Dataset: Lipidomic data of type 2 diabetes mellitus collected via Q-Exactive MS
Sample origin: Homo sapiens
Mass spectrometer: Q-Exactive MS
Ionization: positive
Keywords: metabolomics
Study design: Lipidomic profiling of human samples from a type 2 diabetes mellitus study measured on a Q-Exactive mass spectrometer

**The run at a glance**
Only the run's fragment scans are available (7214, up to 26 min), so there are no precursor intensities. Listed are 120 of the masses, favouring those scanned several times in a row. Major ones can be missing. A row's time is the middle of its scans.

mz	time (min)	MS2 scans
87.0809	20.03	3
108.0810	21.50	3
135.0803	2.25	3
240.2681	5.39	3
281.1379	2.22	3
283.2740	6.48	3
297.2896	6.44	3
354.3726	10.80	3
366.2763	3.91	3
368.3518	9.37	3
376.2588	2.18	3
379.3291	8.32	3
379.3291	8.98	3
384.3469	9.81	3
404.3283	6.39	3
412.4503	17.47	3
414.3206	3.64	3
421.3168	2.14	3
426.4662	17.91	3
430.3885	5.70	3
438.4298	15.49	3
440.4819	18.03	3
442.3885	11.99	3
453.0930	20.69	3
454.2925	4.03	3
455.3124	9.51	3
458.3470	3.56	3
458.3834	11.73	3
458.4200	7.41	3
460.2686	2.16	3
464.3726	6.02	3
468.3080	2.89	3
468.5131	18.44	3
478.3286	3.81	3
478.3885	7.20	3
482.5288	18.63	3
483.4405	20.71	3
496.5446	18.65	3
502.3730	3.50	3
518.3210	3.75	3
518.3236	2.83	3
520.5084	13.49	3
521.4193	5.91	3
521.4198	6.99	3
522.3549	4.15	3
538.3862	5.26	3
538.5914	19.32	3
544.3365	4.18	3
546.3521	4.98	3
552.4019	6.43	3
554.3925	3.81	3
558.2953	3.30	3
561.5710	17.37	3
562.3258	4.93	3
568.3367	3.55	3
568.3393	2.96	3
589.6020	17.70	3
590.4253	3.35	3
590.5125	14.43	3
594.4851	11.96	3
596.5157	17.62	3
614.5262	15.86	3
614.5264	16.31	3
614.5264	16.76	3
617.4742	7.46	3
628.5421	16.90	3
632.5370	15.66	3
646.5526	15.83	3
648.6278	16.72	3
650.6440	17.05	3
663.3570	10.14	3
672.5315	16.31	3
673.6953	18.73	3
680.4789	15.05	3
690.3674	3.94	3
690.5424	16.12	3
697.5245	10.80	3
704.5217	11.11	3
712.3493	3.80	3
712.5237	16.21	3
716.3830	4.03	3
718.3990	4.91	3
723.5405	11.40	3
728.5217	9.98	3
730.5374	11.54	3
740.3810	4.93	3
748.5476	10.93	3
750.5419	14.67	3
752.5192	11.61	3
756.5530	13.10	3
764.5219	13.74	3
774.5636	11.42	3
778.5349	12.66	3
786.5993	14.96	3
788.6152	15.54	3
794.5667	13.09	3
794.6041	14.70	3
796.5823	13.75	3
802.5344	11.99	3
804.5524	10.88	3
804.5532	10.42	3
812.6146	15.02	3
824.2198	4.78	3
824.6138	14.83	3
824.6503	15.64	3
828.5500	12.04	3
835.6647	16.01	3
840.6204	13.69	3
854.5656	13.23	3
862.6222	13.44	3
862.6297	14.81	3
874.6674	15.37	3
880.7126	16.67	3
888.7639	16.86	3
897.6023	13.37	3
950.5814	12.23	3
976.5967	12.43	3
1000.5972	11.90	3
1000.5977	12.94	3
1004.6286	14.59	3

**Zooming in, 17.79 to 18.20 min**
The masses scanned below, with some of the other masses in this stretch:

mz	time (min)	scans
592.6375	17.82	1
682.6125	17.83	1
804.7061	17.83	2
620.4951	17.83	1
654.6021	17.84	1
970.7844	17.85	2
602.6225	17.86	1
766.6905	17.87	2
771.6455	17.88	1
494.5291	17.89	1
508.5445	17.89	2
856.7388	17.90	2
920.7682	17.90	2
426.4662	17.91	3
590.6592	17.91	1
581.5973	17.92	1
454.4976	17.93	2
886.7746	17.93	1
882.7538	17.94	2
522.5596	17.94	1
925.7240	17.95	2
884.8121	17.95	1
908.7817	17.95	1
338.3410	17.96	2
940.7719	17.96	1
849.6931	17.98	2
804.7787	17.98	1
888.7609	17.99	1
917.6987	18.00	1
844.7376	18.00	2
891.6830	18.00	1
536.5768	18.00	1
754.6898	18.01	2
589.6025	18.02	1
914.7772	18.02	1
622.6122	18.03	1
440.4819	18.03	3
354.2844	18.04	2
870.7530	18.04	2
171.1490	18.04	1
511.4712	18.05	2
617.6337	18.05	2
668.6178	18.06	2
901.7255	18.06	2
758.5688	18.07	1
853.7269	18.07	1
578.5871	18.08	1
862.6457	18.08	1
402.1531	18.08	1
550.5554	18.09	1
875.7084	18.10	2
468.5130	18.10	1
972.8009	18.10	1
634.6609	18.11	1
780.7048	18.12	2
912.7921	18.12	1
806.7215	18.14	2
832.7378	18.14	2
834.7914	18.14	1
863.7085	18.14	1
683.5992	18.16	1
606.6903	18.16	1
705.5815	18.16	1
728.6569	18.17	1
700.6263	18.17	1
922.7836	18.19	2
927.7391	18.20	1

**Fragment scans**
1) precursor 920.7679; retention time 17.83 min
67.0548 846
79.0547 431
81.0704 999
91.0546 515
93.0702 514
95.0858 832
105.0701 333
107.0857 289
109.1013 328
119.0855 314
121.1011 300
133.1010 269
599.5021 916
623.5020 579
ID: triacylglycerol; TG 56:8; C59H98O6; [M+NH4]+.
Assigned peaks: 67.0548 = C5H7+ | 79.0547 = C6H7+ | 81.0704 = C6H9+ | 91.0546 = C7H7+ | 93.0702 = C7H9+ | 95.0858 = C7H11+ | 105.0701 = C8H9+ | 107.0857 = C8H11+ | 109.1013 = C8H13+ | 119.0855 = C9H11+ | 121.1011 = C9H13+ | 133.1010 = C10H13+

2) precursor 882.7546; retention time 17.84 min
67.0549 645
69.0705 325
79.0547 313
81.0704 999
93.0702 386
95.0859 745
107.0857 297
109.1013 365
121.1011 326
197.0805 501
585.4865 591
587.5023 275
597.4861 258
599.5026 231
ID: triacylglycerol; TG 53:6; C56H96O6; [M+NH4]+.
Assigned peaks: 67.0549 = C5H7+ | 69.0705 = C5H9+ | 79.0547 = C6H7+ | 81.0704 = C6H9+ | 93.0702 = C7H9+ | 95.0859 = C7H11+ | 107.0857 = C8H11+ | 109.1013 = C8H13+ | 121.1011 = C9H13+ | 197.0805 = C10H13O4+ | 587.5023 = C38H67O4+ | 599.5026 = C39H67O4+

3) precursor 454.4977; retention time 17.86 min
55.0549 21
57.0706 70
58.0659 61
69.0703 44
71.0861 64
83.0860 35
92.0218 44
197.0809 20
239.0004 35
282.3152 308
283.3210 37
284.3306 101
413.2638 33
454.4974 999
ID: Ion formula C30H64NO+; adduct and structure open.
Assigned peaks: 55.0549 = C4H7+ | 57.0706 = C4H9+ | 58.0659 = C3H8N+ | 69.0703 = C5H9+ | 71.0861 = C5H11+ | 83.0860 = C6H11+ | 282.3152 = C19H40N+ | 454.4974 = precursor

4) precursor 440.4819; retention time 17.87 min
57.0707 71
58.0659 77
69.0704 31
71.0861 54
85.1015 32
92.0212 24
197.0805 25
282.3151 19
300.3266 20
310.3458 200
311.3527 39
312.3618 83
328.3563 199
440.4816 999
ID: Ion formula C29H62NO+; adduct and structure open.

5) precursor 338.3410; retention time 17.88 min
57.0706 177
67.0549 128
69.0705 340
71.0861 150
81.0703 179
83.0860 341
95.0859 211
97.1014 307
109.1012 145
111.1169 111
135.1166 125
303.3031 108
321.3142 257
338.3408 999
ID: C22H44NO+; most likely C22H43NO as [M+H]+. No structure assigned. Likely class: Fatty Acyls.
Assigned peaks: 57.0706 = C4H9+ | 67.0549 = C5H7+ | 69.0705 = C5H9+ | 71.0861 = C5H11+ | 81.0703 = C6H9+ | 83.0860 = C6H11+ | 95.0859 = C7H11+ | 97.1014 = C7H13+ | 109.1012 = C8H13+ | 111.1169 = C8H15+ | 135.1166 = C10H15+ | 338.3408 = precursor

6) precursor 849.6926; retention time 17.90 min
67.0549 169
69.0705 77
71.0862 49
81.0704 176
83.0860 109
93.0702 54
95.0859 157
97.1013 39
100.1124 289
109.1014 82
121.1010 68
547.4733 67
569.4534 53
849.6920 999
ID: Ion formula C53H94NaO6+; adduct and structure open. Likely class: Glycerolipids.
Assigned peaks: 67.0549 = C5H7+ | 69.0705 = C5H9+ | 71.0862 = C5H11+ | 81.0704 = C6H9+ | 83.0860 = C6H11+ | 93.0702 = C7H9+ | 95.0859 = C7H11+ | 97.1013 = C7H13+ | 109.1014 = C8H13+ | 121.1010 = C9H13+ | 547.4733 = C35H63O4+ | 569.4534 = C35H62NaO4+ | 849.6920 = precursor

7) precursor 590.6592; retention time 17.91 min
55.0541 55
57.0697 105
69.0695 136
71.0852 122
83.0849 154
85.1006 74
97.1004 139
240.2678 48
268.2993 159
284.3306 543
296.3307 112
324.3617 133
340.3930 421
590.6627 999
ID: Ion formula C41H84N+; adduct and structure open.

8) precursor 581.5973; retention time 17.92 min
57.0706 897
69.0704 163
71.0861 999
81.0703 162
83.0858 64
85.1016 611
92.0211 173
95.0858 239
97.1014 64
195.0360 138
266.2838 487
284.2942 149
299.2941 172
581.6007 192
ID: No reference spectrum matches. No formula scored well. Fragments with one fitting formula: 97.1014 C7H13+, 95.0858 C7H11+, 85.1016 C6H13+, 83.0858 C6H11+, 81.0703 C6H9+, 71.0861 C5H11+, 69.0704 C5H9+.

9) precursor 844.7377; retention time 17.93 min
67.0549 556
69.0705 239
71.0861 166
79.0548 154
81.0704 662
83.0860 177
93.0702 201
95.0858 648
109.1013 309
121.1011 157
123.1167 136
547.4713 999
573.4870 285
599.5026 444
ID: Lipid: TG 50:4 (C53H94O6, [M+NH4]+).
Assigned peaks: 67.0549 = C5H7+ | 69.0705 = C5H9+ | 71.0861 = C5H11+ | 79.0548 = C6H7+ | 81.0704 = C6H9+ | 83.0860 = C6H11+ | 93.0702 = C7H9+ | 95.0858 = C7H11+ | 109.1013 = C8H13+ | 121.1011 = C9H13+ | 123.1167 = C9H15+ | 547.4713 = C35H63O4+ | 573.4870 = C37H65O4+ | 599.5026 = C39H67O4+

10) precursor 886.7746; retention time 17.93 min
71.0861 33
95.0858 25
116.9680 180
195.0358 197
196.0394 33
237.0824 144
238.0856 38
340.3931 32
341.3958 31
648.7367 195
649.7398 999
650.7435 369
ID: Best ion formula, uncertain: C56H102NO6+. What was isolated is the M+2 isotope of that ion.

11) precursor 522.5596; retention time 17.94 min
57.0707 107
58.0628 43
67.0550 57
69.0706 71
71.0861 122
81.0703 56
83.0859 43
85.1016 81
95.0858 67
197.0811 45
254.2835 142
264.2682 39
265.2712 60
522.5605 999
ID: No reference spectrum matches. No formula scored well. Fragments with one fitting formula: 95.0858 C7H11+, 85.1016 C6H13+, 83.0859 C6H11+, 81.0703 C6H9+, 71.0861 C5H11+.

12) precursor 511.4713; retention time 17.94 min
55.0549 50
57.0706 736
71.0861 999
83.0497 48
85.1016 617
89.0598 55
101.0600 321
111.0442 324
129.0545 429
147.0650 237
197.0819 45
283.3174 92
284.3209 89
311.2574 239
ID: Ion formula C32H63O4+; adduct and structure open. Likely class: Fatty Acyls.
Assigned peaks: 55.0549 = C4H7+ | 57.0706 = C4H9+ | 71.0861 = C5H11+ | 83.0497 = C5H7O+ | 85.1016 = C6H13+ | 101.0600 = C5H9O2+ | 111.0442 = C6H7O2+ | 129.0545 = C6H9O3+ | 147.0650 = C6H11O4+

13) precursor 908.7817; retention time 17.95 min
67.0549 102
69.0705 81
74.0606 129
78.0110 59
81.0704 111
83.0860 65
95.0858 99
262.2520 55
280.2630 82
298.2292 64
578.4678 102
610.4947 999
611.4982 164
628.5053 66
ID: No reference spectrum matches. No formula scored well. Fragments with one fitting formula: 95.0858 C7H11+, 83.0860 C6H11+, 81.0704 C6H9+, 74.0606 C3H8NO+, 69.0705 C5H9+, 67.0549 C5H7+.

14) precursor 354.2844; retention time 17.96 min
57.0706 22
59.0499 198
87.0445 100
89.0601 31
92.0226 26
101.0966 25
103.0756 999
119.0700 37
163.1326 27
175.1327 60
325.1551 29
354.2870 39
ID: C17H40NO6+; most likely C17H36O6 as [M+NH4]+. No structure assigned. Likely class: Organooxygen compounds.
Assigned peaks: 59.0499 = C3H7O+ | 87.0445 = C4H7O2+ | 103.0756 = C5H11O2+ | 175.1327 = C9H19O3+ | 354.2870 = precursor
Ranked candidates for C17H36O6 [M+NH4]+: CCCCOCCOCCOCOCCOCCOCCCC, p=42% | something else, p=58%

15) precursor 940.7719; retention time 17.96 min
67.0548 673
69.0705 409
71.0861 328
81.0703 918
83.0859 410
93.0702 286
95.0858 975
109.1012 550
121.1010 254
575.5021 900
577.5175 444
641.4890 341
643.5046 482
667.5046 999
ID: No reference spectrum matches. No formula scored well. Fragments with one fitting formula: 121.1010 C9H13+, 109.1012 C8H13+, 95.0858 C7H11+, 93.0702 C7H9+, 83.0859 C6H11+, 81.0703 C6H9+, 71.0861 C5H11+, 69.0705 C5H9+, 67.0548 C5H7+.

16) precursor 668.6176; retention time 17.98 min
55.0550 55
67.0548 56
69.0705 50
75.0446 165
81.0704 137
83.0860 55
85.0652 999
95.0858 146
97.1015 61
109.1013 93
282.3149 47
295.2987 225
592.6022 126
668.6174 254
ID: Best ion formula, uncertain: C41H82NO5+.
Assigned peaks: 55.0550 = C4H7+ | 67.0548 = C5H7+ | 69.0705 = C5H9+ | 75.0446 = C3H7O2+ | 81.0704 = C6H9+ | 83.0860 = C6H11+ | 85.0652 = C5H9O+ | 95.0858 = C7H11+ | 97.1015 = C7H13+ | 109.1013 = C8H13+ | 592.6022 = C39H78NO2+ loss of C2H4O3 | 668.6174 = precursor

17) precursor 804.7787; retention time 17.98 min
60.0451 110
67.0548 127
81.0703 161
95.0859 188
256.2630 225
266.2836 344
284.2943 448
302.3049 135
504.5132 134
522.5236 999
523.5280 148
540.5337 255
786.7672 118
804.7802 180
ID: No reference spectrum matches. No formula scored well. Fragments with one fitting formula: 95.0859 C7H11+, 81.0703 C6H9+, 67.0548 C5H7+.

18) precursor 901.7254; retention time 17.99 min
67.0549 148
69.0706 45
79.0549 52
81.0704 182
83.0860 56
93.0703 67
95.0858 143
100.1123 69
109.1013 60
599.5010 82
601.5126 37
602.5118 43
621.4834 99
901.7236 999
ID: Best ion formula, uncertain: C57H98NaO6+.
Assigned peaks: 67.0549 = C5H7+ | 69.0706 = C5H9+ | 79.0549 = C6H7+ | 81.0704 = C6H9+ | 83.0860 = C6H11+ | 93.0703 = C7H9+ | 95.0858 = C7H11+ | 109.1013 = C8H13+ | 599.5010 = C37H68NaO4+ | 901.7236 = precursor

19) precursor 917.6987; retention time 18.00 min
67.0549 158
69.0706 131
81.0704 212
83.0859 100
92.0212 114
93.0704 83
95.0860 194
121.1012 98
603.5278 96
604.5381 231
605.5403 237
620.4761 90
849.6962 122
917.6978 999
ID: Ion formula C57H98KO6+; adduct and structure open. Likely class: Glycerolipids. Another ion of the same compound would help confirm this.
Assigned peaks: 67.0549 = C5H7+ | 69.0706 = C5H9+ | 81.0704 = C6H9+ | 83.0859 = C6H11+ | 93.0704 = C7H9+ | 95.0860 = C7H11+ | 121.1012 = C9H13+ | 603.5278 = C41H72K+ | 849.6962 = C55H93O6+ loss of C2H5K | 917.6978 = precursor

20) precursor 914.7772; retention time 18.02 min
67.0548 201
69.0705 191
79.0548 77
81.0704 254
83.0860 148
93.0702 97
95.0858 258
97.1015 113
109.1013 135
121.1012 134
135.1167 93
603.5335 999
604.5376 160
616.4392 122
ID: Ion formula C57H104NO7+; adduct and structure open. Likely class: Glycerolipids.
Assigned peaks: 67.0548 = C5H7+ | 69.0705 = C5H9+ | 79.0548 = C6H7+ | 81.0704 = C6H9+ | 83.0860 = C6H11+ | 93.0702 = C7H9+ | 95.0858 = C7H11+ | 97.1015 = C7H13+ | 109.1013 = C8H13+ | 121.1012 = C9H13+ | 135.1167 = C10H15+

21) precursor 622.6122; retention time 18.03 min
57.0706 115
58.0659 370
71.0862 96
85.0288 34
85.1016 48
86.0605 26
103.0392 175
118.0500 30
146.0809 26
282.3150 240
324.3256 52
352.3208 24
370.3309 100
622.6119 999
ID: Best ion formula, uncertain: C40H80NO3+.
Assigned peaks: 57.0706 = C4H9+ | 58.0659 = C3H8N+ | 71.0862 = C5H11+ | 85.0288 = C4H5O2+ | 85.1016 = C6H13+ | 86.0605 = C4H8NO+ | 103.0392 = C4H7O3+ | 118.0500 = C4H8NO3+ | 146.0809 = C6H12NO3+ | 324.3256 = C21H42NO+ | 352.3208 = C22H42NO2+ | 622.6119 = precursor

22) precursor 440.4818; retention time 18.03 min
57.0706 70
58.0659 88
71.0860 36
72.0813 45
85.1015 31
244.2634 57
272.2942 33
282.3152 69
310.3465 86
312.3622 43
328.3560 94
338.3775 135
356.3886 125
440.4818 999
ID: Ion formula C29H62NO+; adduct and structure open.
Assigned peaks: 57.0706 = C4H9+ | 58.0659 = C3H8N+ | 71.0860 = C5H11+ | 72.0813 = C4H10N+ | 85.1015 = C6H13+ | 244.2634 = C15H34NO+ | 282.3152 = C19H40N+ | 310.3465 = C21H44N+ | 312.3622 = C21H46N+ | 338.3775 = C23H48N+ | 356.3886 = C23H50NO+ loss of C6H12 | 440.4818 = precursor

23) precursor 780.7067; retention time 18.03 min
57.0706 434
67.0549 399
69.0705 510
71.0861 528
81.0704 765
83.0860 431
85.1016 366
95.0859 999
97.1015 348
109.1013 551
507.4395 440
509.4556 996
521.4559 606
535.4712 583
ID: Lipid: TG 45:1 (C48H90O6, [M+NH4]+).
Assigned peaks: 57.0706 = C4H9+ | 67.0549 = C5H7+ | 69.0705 = C5H9+ | 71.0861 = C5H11+ | 81.0704 = C6H9+ | 83.0860 = C6H11+ | 85.1016 = C6H13+ | 95.0859 = C7H11+ | 97.1015 = C7H13+ | 109.1013 = C8H13+ | 509.4556 = C32H61O4+ | 521.4559 = C33H61O4+ | 535.4712 = C34H63O4+

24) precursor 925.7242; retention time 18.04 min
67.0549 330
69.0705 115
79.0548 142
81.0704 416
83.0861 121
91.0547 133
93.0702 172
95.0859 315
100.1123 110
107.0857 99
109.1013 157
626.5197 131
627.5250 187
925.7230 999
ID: This mass peaks at the same time as that of scan 1, and the two masses fit one molecule, C59H98O6, as [M+NH4]+ there and [M+Na]+ here. So this ion is probably C59H98NaO6+.
Assigned peaks: 67.0549 = C5H7+ | 69.0705 = C5H9+ | 79.0548 = C6H7+ | 81.0704 = C6H9+ | 83.0861 = C6H11+ | 91.0547 = C7H7+ | 93.0702 = C7H9+ | 95.0859 = C7H11+ | 107.0857 = C8H11+ | 109.1013 = C8H13+ | 925.7230 = precursor

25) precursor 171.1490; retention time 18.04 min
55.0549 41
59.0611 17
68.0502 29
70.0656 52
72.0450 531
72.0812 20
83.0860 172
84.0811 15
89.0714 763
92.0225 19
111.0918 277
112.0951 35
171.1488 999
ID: C9H19N2O+; most likely C9H18N2O as [M+H]+. No structure assigned.
Assigned peaks: 55.0549 = C4H7+ | 70.0656 = C4H8N+ | 72.0450 = C3H6NO+ loss of C6H13N | 83.0860 = C6H11+ loss of C3H8N2O | 89.0714 = C3H9N2O+ loss of C6H10 | 111.0918 = C6H11N2+ loss of C3H8O | 171.1488 = precursor
Ranked candidates for C9H18N2O [M+H]+: 3-Cyclohexyl-1,1-dimethylurea, CN(C)C(=O)NC1CCCCC1, p=28% | something else, p=72%

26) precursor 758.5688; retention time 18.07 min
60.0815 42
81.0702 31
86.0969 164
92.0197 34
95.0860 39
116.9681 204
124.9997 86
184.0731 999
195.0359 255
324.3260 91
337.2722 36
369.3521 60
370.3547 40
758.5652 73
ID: Fragments are those of a phosphatidylcholine. Mass fits PC 34:2, C42H80NO8P, as [M+H]+.
Assigned peaks: 60.0815 = C3H10N+ | 86.0969 = C5H12N+ | 124.9997 = C2H6O4P+ | 184.0731 = C5H15NO4P+ | 324.3260 = C21H42NO+ | 369.3521 = C27H45+ | 758.5652 = precursor

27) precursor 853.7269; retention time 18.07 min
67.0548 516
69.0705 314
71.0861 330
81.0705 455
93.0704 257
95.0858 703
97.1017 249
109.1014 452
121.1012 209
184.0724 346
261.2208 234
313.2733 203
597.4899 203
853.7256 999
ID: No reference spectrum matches. No formula scored well. Fragments with one fitting formula: 121.1012 C9H13+, 109.1014 C8H13+, 97.1017 C7H13+, 95.0858 C7H11+, 93.0704 C7H9+, 81.0705 C6H9+, 71.0861 C5H11+, 69.0705 C5H9+, 67.0548 C5H7+.

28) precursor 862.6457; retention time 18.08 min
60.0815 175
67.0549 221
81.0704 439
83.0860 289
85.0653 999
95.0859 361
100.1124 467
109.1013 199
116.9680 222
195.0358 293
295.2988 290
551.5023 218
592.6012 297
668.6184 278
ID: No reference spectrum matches. No formula scored well. Fragments with one fitting formula: 109.1013 C8H13+, 100.1124 C6H14N+, 95.0859 C7H11+, 85.0653 C5H9O+, 83.0860 C6H11+, 81.0704 C6H9+, 67.0549 C5H7+.

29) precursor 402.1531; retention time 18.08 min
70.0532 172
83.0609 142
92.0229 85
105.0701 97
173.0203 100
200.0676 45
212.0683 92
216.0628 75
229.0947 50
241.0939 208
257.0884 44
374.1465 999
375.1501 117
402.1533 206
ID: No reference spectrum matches. Formula candidates: C15H22ClN9NaO+, score 0.36. Fragments with one fitting formula: 105.0701 C8H9+, 83.0609 C4H7N2+.

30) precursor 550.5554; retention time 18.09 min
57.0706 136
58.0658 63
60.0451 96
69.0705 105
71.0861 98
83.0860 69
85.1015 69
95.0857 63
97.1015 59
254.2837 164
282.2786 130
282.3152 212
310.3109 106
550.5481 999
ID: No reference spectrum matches. No formula scored well. Fragments with one fitting formula: 97.1015 C7H13+, 95.0857 C7H11+, 85.1015 C6H13+, 83.0860 C6H11+, 71.0861 C5H11+, 69.0705 C5H9+, 60.0451 C2H6NO+.

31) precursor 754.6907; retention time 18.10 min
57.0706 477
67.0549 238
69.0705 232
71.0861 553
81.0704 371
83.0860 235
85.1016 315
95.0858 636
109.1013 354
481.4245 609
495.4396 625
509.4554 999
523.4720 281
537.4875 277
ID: triacylglycerol; TG 43:0; C46H88O6; [M+NH4]+.
Assigned peaks: 57.0706 = C4H9+ | 67.0549 = C5H7+ | 69.0705 = C5H9+ | 71.0861 = C5H11+ | 81.0704 = C6H9+ | 83.0860 = C6H11+ | 85.1016 = C6H13+ | 95.0858 = C7H11+ | 109.1013 = C8H13+ | 481.4245 = C30H57O4+ | 523.4720 = C33H63O4+ | 537.4875 = C34H65O4+

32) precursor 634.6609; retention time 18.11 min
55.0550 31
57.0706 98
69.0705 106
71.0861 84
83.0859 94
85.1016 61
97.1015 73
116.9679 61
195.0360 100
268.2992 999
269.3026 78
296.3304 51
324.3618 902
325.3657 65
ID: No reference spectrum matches. No formula scored well. Fragments with one fitting formula: 97.1015 C7H13+, 85.1016 C6H13+, 83.0859 C6H11+, 71.0861 C5H11+, 69.0705 C5H9+.

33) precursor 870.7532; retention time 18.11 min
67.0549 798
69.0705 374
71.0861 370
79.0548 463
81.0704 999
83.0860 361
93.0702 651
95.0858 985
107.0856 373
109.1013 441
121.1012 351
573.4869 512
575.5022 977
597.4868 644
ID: [M+NH4]+ of TG 52:5, C55H96O6 (rule-based lipid annotation). Sum composition; the individual chains are not resolved.
Assigned peaks: 67.0549 = C5H7+ | 69.0705 = C5H9+ | 71.0861 = C5H11+ | 79.0548 = C6H7+ | 81.0704 = C6H9+ | 83.0860 = C6H11+ | 93.0702 = C7H9+ | 95.0858 = C7H11+ | 107.0856 = C8H11+ | 109.1013 = C8H13+ | 121.1012 = C9H13+ | 573.4869 = C37H65O4+ | 597.4868 = C39H65O4+

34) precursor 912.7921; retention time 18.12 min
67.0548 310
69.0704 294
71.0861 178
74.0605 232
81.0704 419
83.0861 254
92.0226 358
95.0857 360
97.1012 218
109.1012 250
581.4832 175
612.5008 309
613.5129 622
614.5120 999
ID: Best ion formula, uncertain: C58H104NO6+. What was isolated is the M+2 isotope of that ion.

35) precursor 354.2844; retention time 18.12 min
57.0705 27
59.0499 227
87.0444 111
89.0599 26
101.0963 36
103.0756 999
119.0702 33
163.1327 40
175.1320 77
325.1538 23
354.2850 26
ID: C17H40NO6+; most likely C17H36O6 as [M+NH4]+. No structure assigned. Likely class: Organooxygen compounds.
Assigned peaks: 59.0499 = C3H7O+ | 87.0444 = C4H7O2+ | 103.0756 = C5H11O2+ | 163.1327 = C8H19O3+ | 354.2850 = precursor
Ranked candidates for C17H36O6 [M+NH4]+: CCCCOCCOCCOCOCCOCCOCCCC, p=42% | something else, p=58%

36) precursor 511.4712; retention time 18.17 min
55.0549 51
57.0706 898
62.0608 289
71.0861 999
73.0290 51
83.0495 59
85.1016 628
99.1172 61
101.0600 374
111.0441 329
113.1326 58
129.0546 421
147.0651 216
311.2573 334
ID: Ion formula C32H63O4+; adduct and structure open. Likely class: Fatty Acyls.
Assigned peaks: 55.0549 = C4H7+ | 57.0706 = C4H9+ | 71.0861 = C5H11+ | 73.0290 = C3H5O2+ | 83.0495 = C5H7O+ | 85.1016 = C6H13+ | 99.1172 = C7H15+ | 101.0600 = C5H9O2+ | 111.0441 = C6H7O2+ | 113.1326 = C8H17+ | 129.0546 = C6H9O3+ | 147.0651 = C6H11O4+

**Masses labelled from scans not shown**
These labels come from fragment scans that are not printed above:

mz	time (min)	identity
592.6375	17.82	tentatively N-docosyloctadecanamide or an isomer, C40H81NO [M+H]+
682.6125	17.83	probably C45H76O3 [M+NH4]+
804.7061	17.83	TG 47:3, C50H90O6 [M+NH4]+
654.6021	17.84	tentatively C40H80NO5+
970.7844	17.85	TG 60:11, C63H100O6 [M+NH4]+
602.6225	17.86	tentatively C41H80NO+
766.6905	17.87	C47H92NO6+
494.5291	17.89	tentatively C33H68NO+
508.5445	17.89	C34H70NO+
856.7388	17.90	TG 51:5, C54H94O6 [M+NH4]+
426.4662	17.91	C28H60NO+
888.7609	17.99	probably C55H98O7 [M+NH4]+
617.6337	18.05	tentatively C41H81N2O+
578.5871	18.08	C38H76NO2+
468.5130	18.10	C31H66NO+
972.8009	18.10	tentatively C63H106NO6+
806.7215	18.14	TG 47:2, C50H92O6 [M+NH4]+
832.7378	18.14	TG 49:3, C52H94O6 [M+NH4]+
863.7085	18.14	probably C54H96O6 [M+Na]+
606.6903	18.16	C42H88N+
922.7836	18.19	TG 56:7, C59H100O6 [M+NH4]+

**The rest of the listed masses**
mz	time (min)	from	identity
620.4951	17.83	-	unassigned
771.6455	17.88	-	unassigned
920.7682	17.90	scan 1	TG 56:8, C59H98O6 [M+NH4]+
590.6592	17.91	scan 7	probably C41H84N+
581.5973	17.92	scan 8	unassigned
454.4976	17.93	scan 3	C30H64NO+
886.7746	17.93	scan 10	perhaps an isotope peak of C56H102NO6+
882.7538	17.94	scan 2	TG 53:6, C56H96O6 [M+NH4]+
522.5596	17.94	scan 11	unassigned
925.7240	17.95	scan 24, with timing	probably [M+Na]+ of the molecule that gives 920.7682 (TG 56:8)
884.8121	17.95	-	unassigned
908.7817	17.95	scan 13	unassigned
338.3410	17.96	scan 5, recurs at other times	probably C22H43NO [M+H]+ (perhaps background, or a peak's tail)
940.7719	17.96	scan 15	unassigned
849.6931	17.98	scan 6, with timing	probably [M+Na]+ of the molecule that gives 844.7376 (TG 50:4)
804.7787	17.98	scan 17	unassigned
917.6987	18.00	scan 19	probably C57H98KO6+
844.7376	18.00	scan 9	TG 50:4, C53H94O6 [M+NH4]+
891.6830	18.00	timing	probably [M+K]+ of the molecule that gives 870.7530 (TG 52:5)
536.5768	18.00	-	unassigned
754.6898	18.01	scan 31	TG 43:0, C46H88O6 [M+NH4]+
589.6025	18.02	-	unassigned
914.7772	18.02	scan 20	C57H104NO7+
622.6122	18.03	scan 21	tentatively C40H80NO3+
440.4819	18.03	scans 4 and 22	probably C29H62NO+
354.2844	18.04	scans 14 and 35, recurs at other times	probably C17H36O6 [M+NH4]+ (perhaps background, or a peak's tail)
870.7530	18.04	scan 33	TG 52:5, C55H96O6 [M+NH4]+
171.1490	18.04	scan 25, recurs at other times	probably C9H18N2O [M+H]+ (perhaps background, or a peak's tail)
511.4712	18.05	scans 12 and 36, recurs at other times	C32H63O4+ (perhaps background, or a peak's tail)
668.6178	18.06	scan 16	tentatively C41H82NO5+
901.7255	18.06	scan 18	tentatively C57H98NaO6+
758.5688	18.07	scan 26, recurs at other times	PC 34:2, C42H80NO8P [M+H]+ (perhaps background, or a peak's tail)
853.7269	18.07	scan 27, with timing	probably [M+H]+ of the molecule that gives 870.7530 (TG 52:5)
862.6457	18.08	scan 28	unassigned
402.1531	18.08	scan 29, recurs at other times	unassigned (perhaps background, or a peak's tail)
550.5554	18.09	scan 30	unassigned
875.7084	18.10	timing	probably [M+Na]+ of the molecule that gives 870.7530 (TG 52:5)
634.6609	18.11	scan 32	unassigned
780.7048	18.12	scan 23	TG 45:1, C48H90O6 [M+NH4]+
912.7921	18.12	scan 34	perhaps an isotope peak of C58H104NO6+
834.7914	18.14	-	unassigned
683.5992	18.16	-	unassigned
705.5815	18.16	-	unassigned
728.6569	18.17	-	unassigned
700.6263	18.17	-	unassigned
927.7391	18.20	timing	probably [M+Na]+ of the molecule that gives 922.7836 (TG 56:7)

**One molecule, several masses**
- At 17.90 min, 2 masses probably come from one molecule, TG 56:8 (C59H98O6): 920.7682 [M+NH4]+ and 925.7240 [M+Na]+.
- At 18.00 min, 2 masses probably come from one molecule, TG 50:4 (C53H94O6): 844.7376 [M+NH4]+ and 849.6931 [M+Na]+.
- At 18.04 min, 4 masses probably come from one molecule, TG 52:5 (C55H96O6): 870.7530 [M+NH4]+, 853.7269 [M+H]+, 875.7084 [M+Na]+ and 891.6830 [M+K]+.
- At 18.19 min, 2 masses probably come from one molecule, TG 56:7 (C59H100O6): 922.7836 [M+NH4]+ and 927.7391 [M+Na]+.